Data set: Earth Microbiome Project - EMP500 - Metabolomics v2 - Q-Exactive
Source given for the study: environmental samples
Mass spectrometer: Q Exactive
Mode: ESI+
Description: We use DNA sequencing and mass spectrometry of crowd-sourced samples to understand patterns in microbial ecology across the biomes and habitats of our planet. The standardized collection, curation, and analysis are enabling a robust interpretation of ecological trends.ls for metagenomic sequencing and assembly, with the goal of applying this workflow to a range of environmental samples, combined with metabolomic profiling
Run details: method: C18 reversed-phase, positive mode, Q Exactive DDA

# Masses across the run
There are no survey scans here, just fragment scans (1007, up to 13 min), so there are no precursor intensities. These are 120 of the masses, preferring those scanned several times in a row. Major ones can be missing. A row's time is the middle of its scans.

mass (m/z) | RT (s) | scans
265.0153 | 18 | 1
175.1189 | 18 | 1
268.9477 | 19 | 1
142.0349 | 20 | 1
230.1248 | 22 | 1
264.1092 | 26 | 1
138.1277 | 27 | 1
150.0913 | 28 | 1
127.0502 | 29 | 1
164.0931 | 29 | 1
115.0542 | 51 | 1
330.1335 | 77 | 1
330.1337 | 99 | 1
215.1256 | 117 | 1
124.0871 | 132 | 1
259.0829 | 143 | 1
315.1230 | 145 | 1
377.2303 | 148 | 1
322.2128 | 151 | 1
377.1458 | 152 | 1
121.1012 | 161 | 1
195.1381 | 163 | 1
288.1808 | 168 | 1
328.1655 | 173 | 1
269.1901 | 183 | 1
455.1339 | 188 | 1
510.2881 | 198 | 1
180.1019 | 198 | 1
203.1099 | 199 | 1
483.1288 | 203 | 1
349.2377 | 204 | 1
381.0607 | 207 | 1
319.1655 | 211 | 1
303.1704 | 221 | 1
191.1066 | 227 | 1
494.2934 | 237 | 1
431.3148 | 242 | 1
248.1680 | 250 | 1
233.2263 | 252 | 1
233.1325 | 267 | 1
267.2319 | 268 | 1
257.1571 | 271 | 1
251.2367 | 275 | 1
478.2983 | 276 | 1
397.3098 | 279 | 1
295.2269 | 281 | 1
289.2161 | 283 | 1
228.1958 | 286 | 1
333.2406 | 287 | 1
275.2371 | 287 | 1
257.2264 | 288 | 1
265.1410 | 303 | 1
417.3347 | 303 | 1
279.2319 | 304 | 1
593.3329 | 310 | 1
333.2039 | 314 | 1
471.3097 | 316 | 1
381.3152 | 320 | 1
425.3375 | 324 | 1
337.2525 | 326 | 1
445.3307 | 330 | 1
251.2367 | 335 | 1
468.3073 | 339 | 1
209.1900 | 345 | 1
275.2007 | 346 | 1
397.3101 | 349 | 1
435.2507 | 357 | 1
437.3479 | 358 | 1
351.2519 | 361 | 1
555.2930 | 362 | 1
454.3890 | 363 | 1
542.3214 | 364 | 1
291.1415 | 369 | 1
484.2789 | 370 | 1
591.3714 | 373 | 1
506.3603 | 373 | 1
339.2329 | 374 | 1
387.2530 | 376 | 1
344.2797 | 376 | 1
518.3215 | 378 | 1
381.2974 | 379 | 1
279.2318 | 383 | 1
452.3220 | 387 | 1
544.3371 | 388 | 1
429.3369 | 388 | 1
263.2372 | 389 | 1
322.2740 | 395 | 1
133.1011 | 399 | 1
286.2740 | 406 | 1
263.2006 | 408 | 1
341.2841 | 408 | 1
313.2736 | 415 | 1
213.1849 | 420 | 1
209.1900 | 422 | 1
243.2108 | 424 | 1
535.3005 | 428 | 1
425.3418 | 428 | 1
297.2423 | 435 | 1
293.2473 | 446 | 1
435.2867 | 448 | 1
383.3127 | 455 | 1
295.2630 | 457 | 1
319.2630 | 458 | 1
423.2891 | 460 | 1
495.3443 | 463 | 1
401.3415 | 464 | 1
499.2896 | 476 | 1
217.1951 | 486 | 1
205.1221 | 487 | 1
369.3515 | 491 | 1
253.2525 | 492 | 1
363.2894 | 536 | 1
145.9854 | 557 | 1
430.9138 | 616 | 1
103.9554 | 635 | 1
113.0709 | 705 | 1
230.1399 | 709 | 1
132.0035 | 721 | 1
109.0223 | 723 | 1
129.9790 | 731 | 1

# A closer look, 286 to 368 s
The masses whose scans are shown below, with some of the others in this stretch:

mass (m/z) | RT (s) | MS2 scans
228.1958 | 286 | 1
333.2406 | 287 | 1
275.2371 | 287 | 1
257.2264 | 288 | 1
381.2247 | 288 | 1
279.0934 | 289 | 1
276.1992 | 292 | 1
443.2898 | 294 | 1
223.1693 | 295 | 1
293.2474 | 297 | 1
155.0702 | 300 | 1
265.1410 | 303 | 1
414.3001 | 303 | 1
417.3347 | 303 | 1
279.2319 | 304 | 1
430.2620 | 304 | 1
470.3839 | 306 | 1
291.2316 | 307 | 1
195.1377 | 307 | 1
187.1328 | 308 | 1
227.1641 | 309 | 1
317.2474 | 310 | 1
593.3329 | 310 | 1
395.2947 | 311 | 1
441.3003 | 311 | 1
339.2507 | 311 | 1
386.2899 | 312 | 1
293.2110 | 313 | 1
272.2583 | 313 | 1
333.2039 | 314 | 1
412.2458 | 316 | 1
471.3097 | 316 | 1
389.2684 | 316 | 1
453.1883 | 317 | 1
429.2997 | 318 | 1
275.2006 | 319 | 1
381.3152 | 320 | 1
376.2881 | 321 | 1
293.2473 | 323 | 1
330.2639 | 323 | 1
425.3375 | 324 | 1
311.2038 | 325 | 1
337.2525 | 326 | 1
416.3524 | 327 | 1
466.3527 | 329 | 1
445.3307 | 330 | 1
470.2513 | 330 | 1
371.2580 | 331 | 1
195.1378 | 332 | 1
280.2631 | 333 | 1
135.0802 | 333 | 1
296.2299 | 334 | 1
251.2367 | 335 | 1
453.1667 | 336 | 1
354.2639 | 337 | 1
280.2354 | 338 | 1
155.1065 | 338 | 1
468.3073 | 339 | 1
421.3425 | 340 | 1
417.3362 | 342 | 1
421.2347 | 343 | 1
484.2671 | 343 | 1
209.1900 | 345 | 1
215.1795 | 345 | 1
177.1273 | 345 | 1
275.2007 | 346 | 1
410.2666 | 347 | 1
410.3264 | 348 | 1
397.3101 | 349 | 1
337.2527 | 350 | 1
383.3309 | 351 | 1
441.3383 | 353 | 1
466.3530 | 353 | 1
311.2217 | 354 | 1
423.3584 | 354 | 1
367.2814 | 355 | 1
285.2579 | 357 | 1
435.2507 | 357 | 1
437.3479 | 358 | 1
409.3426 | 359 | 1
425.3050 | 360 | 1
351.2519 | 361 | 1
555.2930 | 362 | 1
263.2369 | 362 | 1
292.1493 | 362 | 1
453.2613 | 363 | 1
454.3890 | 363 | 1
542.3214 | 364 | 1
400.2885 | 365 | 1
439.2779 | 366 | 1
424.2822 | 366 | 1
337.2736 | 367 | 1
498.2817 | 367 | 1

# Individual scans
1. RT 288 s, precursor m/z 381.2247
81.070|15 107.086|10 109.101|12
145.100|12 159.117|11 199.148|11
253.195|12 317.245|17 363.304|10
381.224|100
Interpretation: Best ion formula, uncertain: C19H34NaO6+. This ion alone may not settle the call. Confidence 0.85.
Peak formulas, by exact mass: 81.070 = C6H9+; 107.086 = C8H11+; 109.101 = C8H13+; 145.100 = C11H13+; 159.117 = C12H15+; 199.148 = C15H19+; 381.224 = C19H34NaO6+ precursor

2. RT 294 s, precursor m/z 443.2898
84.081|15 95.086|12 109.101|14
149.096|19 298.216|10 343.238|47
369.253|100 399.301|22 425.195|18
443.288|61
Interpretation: Tentative formulas, best first: C26H39N2O4+, score 0.43. Precursor loses CO2 to 399.301. By mass alone: 149.096 C10H13O+, 109.101 C8H13+, 95.086 C7H11+, 84.081 C5H10N+.

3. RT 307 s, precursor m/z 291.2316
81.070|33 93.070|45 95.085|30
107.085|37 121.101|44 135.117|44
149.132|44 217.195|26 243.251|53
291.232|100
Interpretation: Composition C19H31O2+; not identified further. Confidence 1.00.
Peak formulas, by exact mass: 81.070 = C6H9+; 93.070 = C7H9+; 95.085 = C7H11+; 107.085 = C8H11+; 135.117 = C10H15+; 149.132 = C11H17+; 217.195 = C16H25+ (C3H6O2 lost); 291.232 = C19H31O2+ precursor

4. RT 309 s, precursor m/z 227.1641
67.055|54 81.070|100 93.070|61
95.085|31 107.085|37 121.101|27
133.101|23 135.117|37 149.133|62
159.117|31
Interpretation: Ion C13H23O3+, likely [M+H]+ of C13H22O3; structure open. Confidence 0.77. Likely class: Fatty Acyls.
Peak formulas, by exact mass: 67.055 = C5H7+; 81.070 = C6H9+; 93.070 = C7H9+; 95.085 = C7H11+; 107.085 = C8H11+; 133.101 = C10H13+; 135.117 = C10H15+ (C3H8O3 lost); 149.133 = C11H17+ (C2H6O3 lost); 159.117 = C12H15+

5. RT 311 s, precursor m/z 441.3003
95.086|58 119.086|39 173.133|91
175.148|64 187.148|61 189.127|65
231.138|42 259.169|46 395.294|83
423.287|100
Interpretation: Precursor loses CH2O2 to 395.294. By mass alone: 173.133 C13H17+, 119.086 C9H11+, 95.086 C7H11+.

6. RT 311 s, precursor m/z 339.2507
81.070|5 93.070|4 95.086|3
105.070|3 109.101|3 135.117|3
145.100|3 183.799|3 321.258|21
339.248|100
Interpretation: By mass alone: 135.117 C10H15+, 109.101 C8H13+, 105.070 C8H9+, 95.086 C7H11+, 93.070 C7H9+, 81.070 C6H9+.

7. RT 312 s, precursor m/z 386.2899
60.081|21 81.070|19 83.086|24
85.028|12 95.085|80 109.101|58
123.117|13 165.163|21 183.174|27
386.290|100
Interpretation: Ion C21H40NO5+, likely [M+H]+ of C21H39NO5; structure open. Confidence 0.83.
Peak formulas, by exact mass: 60.081 = C3H10N+; 81.070 = C6H9+; 83.086 = C6H11+; 85.028 = C4H5O2+; 95.085 = C7H11+; 109.101 = C8H13+; 123.117 = C9H15+; 165.163 = C12H21+; 183.174 = C12H23O+; 386.290 = C21H40NO5+ precursor

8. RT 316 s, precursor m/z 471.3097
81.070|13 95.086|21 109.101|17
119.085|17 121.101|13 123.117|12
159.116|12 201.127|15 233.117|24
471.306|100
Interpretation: By mass alone: 159.116 C12H15+, 123.117 C9H15+, 119.085 C9H11+, 109.101 C8H13+, 95.086 C7H11+, 81.070 C6H9+.

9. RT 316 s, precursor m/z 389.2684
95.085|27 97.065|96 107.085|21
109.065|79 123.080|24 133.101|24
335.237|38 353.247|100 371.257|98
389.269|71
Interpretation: [M+H]+ of C24H36O4; a weak lead is 12beta-Hydroxy-3-oxochol-4-en-24-oic Acid, CC(CCC(=O)O)C1CCC2C3CCC4=CC(=O)CCC4(C)C3CC(O)C12C or something close to it. Confidence 0.51. Likely class: Steroids and steroid derivatives.
Peak formulas, by exact mass: 95.085 = C7H11+; 97.065 = C6H9O+; 107.085 = C8H11+; 109.065 = C7H9O+; 123.080 = C8H11O+; 133.101 = C10H13+; 335.237 = C24H31O+ (3 H2O lost); 353.247 = C24H33O2+ (2 H2O lost); 389.269 = C24H37O4+ precursor
Chance of each structure for C24H36O4 [M+H]+: 0.34 12beta-Hydroxy-3-oxochol-4-en-24-oic Acid, CC(CCC(=O)O)C1CCC2C3CCC4=CC(=O)CCC4(C)C3CC(O)C12C; 0.09 7alpha-hydroxy-3-oxochol-4-en-24-oate, CC(CCC(=O)O)C1CCC2C3C(O)CC4=CC(=O)CCC4(C)C3CCC12C; 0.06 CC(CCC(=O)O)C1CCC2C3CCC4=CC(=O)CCC4(C)C3(O)CCC12C; 0.06 6beta-Hydroxy-3-oxochol-4-en-24-oic Acid, CC(CCC(=O)O)C1CCC2C3CC(O)C4=CC(=O)CCC4(C)C3CCC12C; 0.45 none of these

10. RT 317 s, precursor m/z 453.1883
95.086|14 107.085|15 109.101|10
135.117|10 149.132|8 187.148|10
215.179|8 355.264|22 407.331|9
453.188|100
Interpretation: By mass alone: 149.132 C11H17+, 135.117 C10H15+, 109.101 C8H13+, 107.085 C8H11+, 95.086 C7H11+.

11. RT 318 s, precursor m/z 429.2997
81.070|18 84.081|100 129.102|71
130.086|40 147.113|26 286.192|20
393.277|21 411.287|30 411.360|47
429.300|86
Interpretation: By mass alone: 130.086 C6H12NO2+, 129.102 C6H13N2O+, 84.081 C5H10N+, 81.070 C6H9+. Often a marker: 84.081 (lysine or pipecolate immonium); isomers are possible.

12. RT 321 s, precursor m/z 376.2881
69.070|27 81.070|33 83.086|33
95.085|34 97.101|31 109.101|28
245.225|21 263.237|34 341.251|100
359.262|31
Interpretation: Best ion formula, uncertain: C20H42NO3S+. Confidence 0.80.
Peak formulas, by exact mass: 69.070 = C5H9+; 81.070 = C6H9+; 83.086 = C6H11+; 95.085 = C7H11+; 97.101 = C7H13+; 109.101 = C8H13+; 245.225 = C18H29+; 263.237 = C18H31O+; 341.251 = C20H37O2S+ (H2O + NH3 lost); 359.262 = C20H39O3S+ (NH3 lost)

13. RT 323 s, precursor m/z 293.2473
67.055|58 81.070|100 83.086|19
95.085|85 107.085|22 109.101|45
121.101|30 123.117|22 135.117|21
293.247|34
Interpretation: Tentatively the lipid FA 18:3 methyl ester (C19H32O2, [M+H]+). Confidence 0.58.
Peak formulas, by exact mass: 67.055 = C5H7+; 81.070 = C6H9+; 83.086 = C6H11+; 95.085 = C7H11+; 107.085 = C8H11+; 109.101 = C8H13+; 123.117 = C9H15+; 135.117 = C10H15+; 293.247 = C19H33O2+ precursor

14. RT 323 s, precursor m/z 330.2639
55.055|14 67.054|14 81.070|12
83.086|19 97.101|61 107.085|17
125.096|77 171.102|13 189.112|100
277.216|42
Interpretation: Ion C18H36NO4+, likely [M+NH4]+ of C18H32O4; structure open. Confidence 0.73. Likely class: Fatty Acyls.
Peak formulas, by exact mass: 55.055 = C4H7+; 67.054 = C5H7+; 81.070 = C6H9+; 83.086 = C6H11+; 97.101 = C7H13+; 107.085 = C8H11+; 125.096 = C8H13O+; 171.102 = C9H15O3+; 189.112 = C9H17O4+; 277.216 = C18H29O2+ (2 H2O + NH3 lost)
Chance of each structure for C18H32O4 [M+NH4]+: 0.49 9-[(Z)-non-2-enoxy]-9-oxononanoic acid, CCCCCCC=CCOC(=O)CCCCCCCC(=O)O; 0.51 none of these

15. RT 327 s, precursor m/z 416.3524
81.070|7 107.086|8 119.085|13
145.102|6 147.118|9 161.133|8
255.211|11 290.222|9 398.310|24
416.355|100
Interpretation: By mass alone: 161.133 C12H17+, 119.085 C9H11+, 107.086 C8H11+, 81.070 C6H9+.

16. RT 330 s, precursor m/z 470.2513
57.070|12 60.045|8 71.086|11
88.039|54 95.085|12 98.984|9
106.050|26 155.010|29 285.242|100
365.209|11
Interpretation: Tentatively the lipid LPS 14:0 (C20H40NO9P, [M+H]+). Confidence 0.59.
Peak formulas, by exact mass: 57.070 = C4H9+; 60.045 = C2H6NO+; 71.086 = C5H11+; 88.039 = C3H6NO2+; 95.085 = C7H11+; 98.984 = H4O4P+; 106.050 = C3H8NO3+; 155.010 = C3H8O5P+; 285.242 = C17H33O3+; 365.209 = C17H34O6P+

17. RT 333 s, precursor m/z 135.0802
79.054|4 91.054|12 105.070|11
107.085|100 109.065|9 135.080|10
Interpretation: Ion C9H11O+, likely [M+H]+ of C9H10O; structure open. Confidence 0.88.
Peak formulas, by exact mass: 79.054 = C6H7+ (C3H4O lost); 91.054 = C7H7+ (C2H4O lost); 105.070 = C8H9+ (CH2O lost); 107.085 = C8H11+ (CO lost); 109.065 = C7H9O+ (C2H2 lost); 135.080 = C9H11O+ precursor
Chance of each structure for C9H10O [M+H]+: 0.15 3,4-Dimethylbenzaldehyde, Cc1ccc(C=O)cc1C; 0.07 2,4-Dimethylbenzaldehyde, Cc1ccc(C=O)c(C)c1; 0.04 3,5-Dimethylbenzaldehyde, Cc1cc(C)cc(C=O)c1; 0.74 none of these

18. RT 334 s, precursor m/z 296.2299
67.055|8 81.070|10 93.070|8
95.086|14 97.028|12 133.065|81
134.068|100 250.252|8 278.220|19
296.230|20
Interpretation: Best ion formula, uncertain: C18H31O3+. The selected precursor is its M+1 isotope peak.

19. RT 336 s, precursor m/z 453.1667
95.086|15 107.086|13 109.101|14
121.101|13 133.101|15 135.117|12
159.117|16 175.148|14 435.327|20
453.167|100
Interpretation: By mass alone: 159.117 C12H15+, 135.117 C10H15+, 133.101 C10H13+, 109.101 C8H13+, 107.086 C8H11+, 95.086 C7H11+.

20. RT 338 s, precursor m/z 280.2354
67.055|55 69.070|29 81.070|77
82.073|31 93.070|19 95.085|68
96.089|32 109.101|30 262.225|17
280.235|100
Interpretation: Composition C18H31O2+; not identified further. Confidence 0.98. Likely class: Fatty Acyls. The selected precursor is its M+1 isotope peak.

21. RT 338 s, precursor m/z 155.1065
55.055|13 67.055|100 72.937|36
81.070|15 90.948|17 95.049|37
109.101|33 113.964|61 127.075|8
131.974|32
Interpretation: Ion C9H15O2+, likely [M+H]+ of C9H14O2; structure open. Confidence 0.89.
Peak formulas, by exact mass: 55.055 = C4H7+; 67.055 = C5H7+ (C4H8O2 lost); 81.070 = C6H9+ (C3H6O2 lost); 95.049 = C6H7O+ (C3H8O lost); 109.101 = C8H13+ (CH2O2 lost); 127.075 = C7H11O2+ (C2H4 lost)

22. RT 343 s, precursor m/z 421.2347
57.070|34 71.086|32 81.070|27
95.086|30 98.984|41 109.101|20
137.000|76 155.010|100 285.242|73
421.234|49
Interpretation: Likely the lipid LPG 14:0 (C20H41O9P, [M+H-2H2O]+). Confidence 0.74.
Peak formulas, by exact mass: 57.070 = C4H9+; 71.086 = C5H11+; 81.070 = C6H9+; 95.086 = C7H11+; 98.984 = H4O4P+; 109.101 = C8H13+; 137.000 = C3H6O4P+; 155.010 = C3H8O5P+; 285.242 = C17H33O3+; 421.234 = C20H38O7P+ precursor

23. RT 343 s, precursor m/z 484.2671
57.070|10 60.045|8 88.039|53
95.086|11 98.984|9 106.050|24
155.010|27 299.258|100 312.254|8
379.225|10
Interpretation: Tentatively the lipid LPS 15:0 (C21H42NO9P, [M+H]+). Confidence 0.60.
Peak formulas, by exact mass: 57.070 = C4H9+; 60.045 = C2H6NO+; 88.039 = C3H6NO2+; 95.086 = C7H11+; 98.984 = H4O4P+; 106.050 = C3H8NO3+; 155.010 = C3H8O5P+; 299.258 = C18H35O3+; 312.254 = C18H34NO3+; 379.225 = C18H36O6P+

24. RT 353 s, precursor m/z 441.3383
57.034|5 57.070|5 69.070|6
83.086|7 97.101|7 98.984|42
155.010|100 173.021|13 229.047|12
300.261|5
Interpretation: By mass alone: 97.101 C7H13+, 83.086 C6H11+, 69.070 C5H9+, 57.070 C4H9+, 57.034 C3H5O+.

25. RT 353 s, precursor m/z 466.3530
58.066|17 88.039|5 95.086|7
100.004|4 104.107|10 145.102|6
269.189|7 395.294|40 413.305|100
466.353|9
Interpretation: Ion C27H48NO5+, likely [M+NH4]+ of C27H44O5; structure open. Confidence 0.90. Likely class: Steroids and steroid derivatives.
Peak formulas, by exact mass: 95.086 = C7H11+; 145.102 = C11H13+; 395.294 = C27H39O2+; 413.305 = C27H41O3+ (2 H2O + NH3 lost); 466.353 = C27H48NO5+ precursor
Chance of each structure for C27H44O5 [M+NH4]+: 0.13 7beta,12alpha-Dihydroxy-3-oxo-5beta-cholestan-26-oic acid, CC(CCCC(C)C1CCC2C3C(O)CC4CC(=O)CCC4(C)C3CC(O)C12C)C(=O)O; 0.87 none of these

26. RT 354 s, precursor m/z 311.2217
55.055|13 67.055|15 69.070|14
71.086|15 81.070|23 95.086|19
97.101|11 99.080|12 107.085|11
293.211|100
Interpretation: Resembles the [M+H-H2O]+ spectrum of 8-hydroxy-8-(3-octyloxiran-2-yl)octanoic acid (CCCCCCCCC1OC1C(O)CCCCCCC(=O)O, m/z 297.2424); the precursor differs by +O -H2. (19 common, 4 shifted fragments) Ion formula C18H31O4+. The scaffold is a hypothesis.
Peak formulas, by exact mass: 55.055 = C4H7+; 67.055 = C5H7+; 69.070 = C5H9+; 71.086 = C5H11+; 81.070 = C6H9+; 95.086 = C7H11+; 97.101 = C7H13+; 99.080 = C6H11O+; 107.085 = C8H11+; 293.211 = C18H29O3+ (H2O lost)

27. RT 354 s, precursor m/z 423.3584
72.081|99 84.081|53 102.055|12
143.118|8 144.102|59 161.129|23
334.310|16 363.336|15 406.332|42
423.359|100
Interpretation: Composition C25H47N2O3+; not identified further. Confidence 0.99.
Peak formulas, by exact mass: 72.081 = C4H10N+; 84.081 = C5H10N+; 102.055 = C4H8NO2+; 143.118 = C7H15N2O+; 144.102 = C7H14NO2+; 161.129 = C7H17N2O2+; 334.310 = C22H40NO+ (C3H7NO2 lost); 363.336 = C23H43N2O+ (C2H4O2 lost); 406.332 = C25H44NO3+ (NH3 lost); 423.359 = C25H47N2O3+ precursor

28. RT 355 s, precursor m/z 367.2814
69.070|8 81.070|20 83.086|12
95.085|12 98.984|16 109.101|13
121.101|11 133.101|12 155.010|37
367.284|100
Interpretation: Best ion formula, uncertain: C20H40NaO4+. This ion alone may not settle the call. Confidence 0.66.
Peak formulas, by exact mass: 69.070 = C5H9+; 81.070 = C6H9+; 83.086 = C6H11+; 95.085 = C7H11+; 109.101 = C8H13+; 133.101 = C10H13+; 367.284 = C20H40NaO4+ precursor

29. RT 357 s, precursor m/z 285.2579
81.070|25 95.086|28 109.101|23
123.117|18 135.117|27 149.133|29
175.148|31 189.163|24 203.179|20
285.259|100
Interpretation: Level 4: C21H33+.
Peak formulas, by exact mass: 81.070 = C6H9+; 95.086 = C7H11+; 109.101 = C8H13+; 123.117 = C9H15+; 135.117 = C10H15+; 149.133 = C11H17+; 175.148 = C13H19+; 189.163 = C14H21+ (C7H12 lost); 203.179 = C15H23+ (C6H10 lost); 285.259 = C21H33+ precursor

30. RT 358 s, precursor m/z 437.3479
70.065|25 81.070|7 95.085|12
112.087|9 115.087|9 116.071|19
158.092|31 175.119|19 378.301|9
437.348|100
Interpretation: Ion C24H45N4O3+, likely [M+H]+ of C24H44N4O3; structure open. Confidence 0.97. Likely class: Carboxylic acids and derivatives.
Peak formulas, by exact mass: 70.065 = C4H8N+; 81.070 = C6H9+; 95.085 = C7H11+; 112.087 = C5H10N3+; 115.087 = C5H11N2O+; 116.071 = C5H10NO2+; 158.092 = C6H12N3O2+; 175.119 = C6H15N4O2+; 378.301 = C23H40NO3+ (CH5N3 lost); 437.348 = C24H45N4O3+ precursor

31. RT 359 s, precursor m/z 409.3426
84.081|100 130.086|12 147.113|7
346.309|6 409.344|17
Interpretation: Ion C24H45N2O3+, likely [M+H]+ of C24H44N2O3; structure open. Confidence 0.99. Likely class: Carboxylic acids and derivatives.
Peak formulas, by exact mass: 84.081 = C5H10N+; 130.086 = C6H12NO2+; 147.113 = C6H15N2O2+; 409.344 = C24H45N2O3+ precursor

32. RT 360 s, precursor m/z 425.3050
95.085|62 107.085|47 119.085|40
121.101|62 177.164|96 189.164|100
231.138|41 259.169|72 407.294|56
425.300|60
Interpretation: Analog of Betulonic acid (C=C(C)C1CCC2(C(=O)O)CCC3(C)C(CCC4C5(C)CCC(=O)C(C)(C)C5CCC43C)C12); mass difference -30.0470, -C2H6. 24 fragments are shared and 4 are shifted. So [M+H]+ of C28H40O3. Treat the relationship as a lead only.
Peak formulas, by exact mass: 95.085 = C7H11+; 107.085 = C8H11+; 119.085 = C9H11+; 177.164 = C13H21+; 189.164 = C14H21+; 259.169 = C17H23O2+; 407.294 = C28H39O2+ (H2O lost); 425.300 = C28H41O3+ precursor

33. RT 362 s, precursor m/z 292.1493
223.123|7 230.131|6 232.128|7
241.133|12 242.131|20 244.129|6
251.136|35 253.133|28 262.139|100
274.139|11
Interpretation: Precursor loses H2O to 274.139, CH2O to 262.139.

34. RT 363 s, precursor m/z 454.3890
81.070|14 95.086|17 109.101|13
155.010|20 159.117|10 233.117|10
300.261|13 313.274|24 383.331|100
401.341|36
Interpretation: 5beta-cholestane-3alpha,7alpha,12alpha,26-tetrol, CC(CO)CCCC(C)C1CCC2C3C(O)CC4CC(O)CCC4(C)C3CC(O)C12C or a close isomer (C27H48O4, [M+NH4]+). Confidence 0.90.
Peak formulas, by exact mass: 81.070 = C6H9+; 95.086 = C7H11+; 109.101 = C8H13+; 159.117 = C12H15+; 313.274 = C19H37O3+; 383.331 = C27H43O+; 401.341 = C27H45O2+ (2 H2O + NH3 lost)
Chance of each structure for C27H48O4 [M+NH4]+: 0.26 5beta-cholestane-3alpha,7alpha,12alpha,26-tetrol, CC(CO)CCCC(C)C1CCC2C3C(O)CC4CC(O)CCC4(C)C3CC(O)C12C; 0.11 Cholestane-3,7,12,25-tetrol, CC(CCCC(C)(C)O)C1CCC2C3C(O)CC4CC(O)CCC4(C)C3CC(O)C12C; 0.06 5alpha-Cholestane-3alpha,7alpha,16alpha,26-tetrol, CC(CO)CCCC(C)C1C(O)CC2C3C(O)CC4CC(O)CCC4(C)C3CCC21C; 0.05 5beta-Cholestane-3alpha,7alpha,12alpha,23-tetrol, CC(C)CC(O)CC(C)C1CCC2C3C(O)CC4CC(O)CCC4(C)C3CC(O)C12C; 0.05 5beta-cholestane-3alpha,7alpha,12alpha,24-tetrol, CC(C)C(O)CCC(C)C1CCC2C3C(O)CC4CC(O)CCC4(C)C3CC(O)C12C; 0.47 none of these

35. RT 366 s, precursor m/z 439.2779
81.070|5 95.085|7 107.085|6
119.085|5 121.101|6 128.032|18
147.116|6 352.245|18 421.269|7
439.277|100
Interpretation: Ion C21H40N2NaO6+, likely [M+Na]+ of C21H40N2O6; structure open. Confidence 0.95. Likely class: Carboxylic acids and derivatives.
Peak formulas, by exact mass: 81.070 = C6H9+; 95.085 = C7H11+; 107.085 = C8H11+; 119.085 = C9H11+; 128.032 = C3H7NNaO3+; 147.116 = C11H15+; 352.245 = C18H35NNaO4+ (C3H5NO2 lost); 439.277 = C21H40N2NaO6+ precursor
Chance of each structure for C21H40N2O6 [M+Na]+: 0.09 CCCCCCCCCCCCCC(O)CC(=O)NCC(=O)NC(CO)C(=O)O (in silico); 0.07 CC(C)CCCCCCCCCCC(O)CC(=O)NCC(=O)NC(CO)C(=O)O (in silico); 0.84 none of these

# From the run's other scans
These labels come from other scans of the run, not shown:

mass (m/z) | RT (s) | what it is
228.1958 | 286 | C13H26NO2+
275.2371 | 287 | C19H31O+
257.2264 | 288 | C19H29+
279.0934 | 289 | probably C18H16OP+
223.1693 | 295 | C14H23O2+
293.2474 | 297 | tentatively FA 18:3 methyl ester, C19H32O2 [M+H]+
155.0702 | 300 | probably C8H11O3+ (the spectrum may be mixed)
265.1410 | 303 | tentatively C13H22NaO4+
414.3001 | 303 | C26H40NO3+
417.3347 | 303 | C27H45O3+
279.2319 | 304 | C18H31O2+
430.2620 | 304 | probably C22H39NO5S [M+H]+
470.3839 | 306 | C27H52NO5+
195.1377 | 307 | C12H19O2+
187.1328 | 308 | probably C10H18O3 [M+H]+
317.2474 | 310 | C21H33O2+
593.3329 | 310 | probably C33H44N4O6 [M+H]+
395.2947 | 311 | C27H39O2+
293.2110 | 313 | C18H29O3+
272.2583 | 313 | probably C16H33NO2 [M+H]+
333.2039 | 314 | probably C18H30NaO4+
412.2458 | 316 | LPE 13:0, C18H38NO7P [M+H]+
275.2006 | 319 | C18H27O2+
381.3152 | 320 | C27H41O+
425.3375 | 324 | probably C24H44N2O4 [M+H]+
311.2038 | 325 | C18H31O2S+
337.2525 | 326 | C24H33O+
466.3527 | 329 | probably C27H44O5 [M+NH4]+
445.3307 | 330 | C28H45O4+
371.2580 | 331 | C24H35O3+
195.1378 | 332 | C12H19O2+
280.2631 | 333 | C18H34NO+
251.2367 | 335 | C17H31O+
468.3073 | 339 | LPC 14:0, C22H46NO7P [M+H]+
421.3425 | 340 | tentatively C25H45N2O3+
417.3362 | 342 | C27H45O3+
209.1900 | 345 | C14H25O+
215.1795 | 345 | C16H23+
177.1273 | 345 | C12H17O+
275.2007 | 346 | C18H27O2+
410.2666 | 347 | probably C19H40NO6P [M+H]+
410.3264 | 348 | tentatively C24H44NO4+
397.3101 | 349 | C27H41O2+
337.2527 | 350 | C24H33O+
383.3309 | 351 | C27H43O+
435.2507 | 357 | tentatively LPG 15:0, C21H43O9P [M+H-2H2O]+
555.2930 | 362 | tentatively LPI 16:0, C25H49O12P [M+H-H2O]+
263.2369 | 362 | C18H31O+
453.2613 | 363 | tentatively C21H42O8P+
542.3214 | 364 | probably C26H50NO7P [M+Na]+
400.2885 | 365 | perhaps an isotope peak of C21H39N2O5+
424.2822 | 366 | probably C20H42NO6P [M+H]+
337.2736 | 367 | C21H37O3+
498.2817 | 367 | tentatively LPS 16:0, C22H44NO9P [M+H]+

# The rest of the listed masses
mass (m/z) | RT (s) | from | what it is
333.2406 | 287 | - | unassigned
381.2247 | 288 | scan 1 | tentatively C19H34NaO6+
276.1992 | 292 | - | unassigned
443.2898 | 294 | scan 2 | unassigned
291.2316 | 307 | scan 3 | C19H31O2+
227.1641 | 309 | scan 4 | probably C13H22O3 [M+H]+
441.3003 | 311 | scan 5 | unassigned
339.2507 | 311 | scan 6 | unassigned
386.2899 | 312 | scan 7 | probably C21H39NO5 [M+H]+
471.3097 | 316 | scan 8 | unassigned
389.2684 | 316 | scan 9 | tentatively 12beta-Hydroxy-3-oxochol-4-en-24-oic Acid or an isomer, C24H36O4 [M+H]+
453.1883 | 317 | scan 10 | unassigned
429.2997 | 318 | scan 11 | unassigned
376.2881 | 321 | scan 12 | tentatively C20H42NO3S+
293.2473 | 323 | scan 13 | tentatively FA 18:3 methyl ester, C19H32O2 [M+H]+
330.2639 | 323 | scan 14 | probably C18H32O4 [M+NH4]+
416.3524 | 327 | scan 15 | unassigned
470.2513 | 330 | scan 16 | tentatively LPS 14:0, C20H40NO9P [M+H]+
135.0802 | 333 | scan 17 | probably C9H10O [M+H]+
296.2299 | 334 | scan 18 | perhaps an isotope peak of C18H31O3+
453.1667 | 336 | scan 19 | unassigned
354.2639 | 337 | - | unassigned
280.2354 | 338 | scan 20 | perhaps an isotope peak of C18H31O2+
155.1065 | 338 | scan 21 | probably C9H14O2 [M+H]+
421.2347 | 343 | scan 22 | likely LPG 14:0, C20H41O9P [M+H-2H2O]+
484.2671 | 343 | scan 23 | tentatively LPS 15:0, C21H42NO9P [M+H]+
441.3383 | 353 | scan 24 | unassigned
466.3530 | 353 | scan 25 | probably C27H44O5 [M+NH4]+
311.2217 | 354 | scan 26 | C18H31O4+
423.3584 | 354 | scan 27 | C25H47N2O3+
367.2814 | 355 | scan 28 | tentatively C20H40NaO4+
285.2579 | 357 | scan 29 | C21H33+
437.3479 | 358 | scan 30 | probably C24H44N4O3 [M+H]+
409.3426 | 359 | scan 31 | probably C24H44N2O3 [M+H]+
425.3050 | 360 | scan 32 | probably C28H40O3 [M+H]+
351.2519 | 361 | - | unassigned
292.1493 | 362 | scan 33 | unassigned
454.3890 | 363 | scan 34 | 5beta-cholestane-3alpha,7alpha,12alpha,26-tetrol or an isomer, C27H48O4 [M+NH4]+
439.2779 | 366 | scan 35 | probably C21H40N2O6 [M+Na]+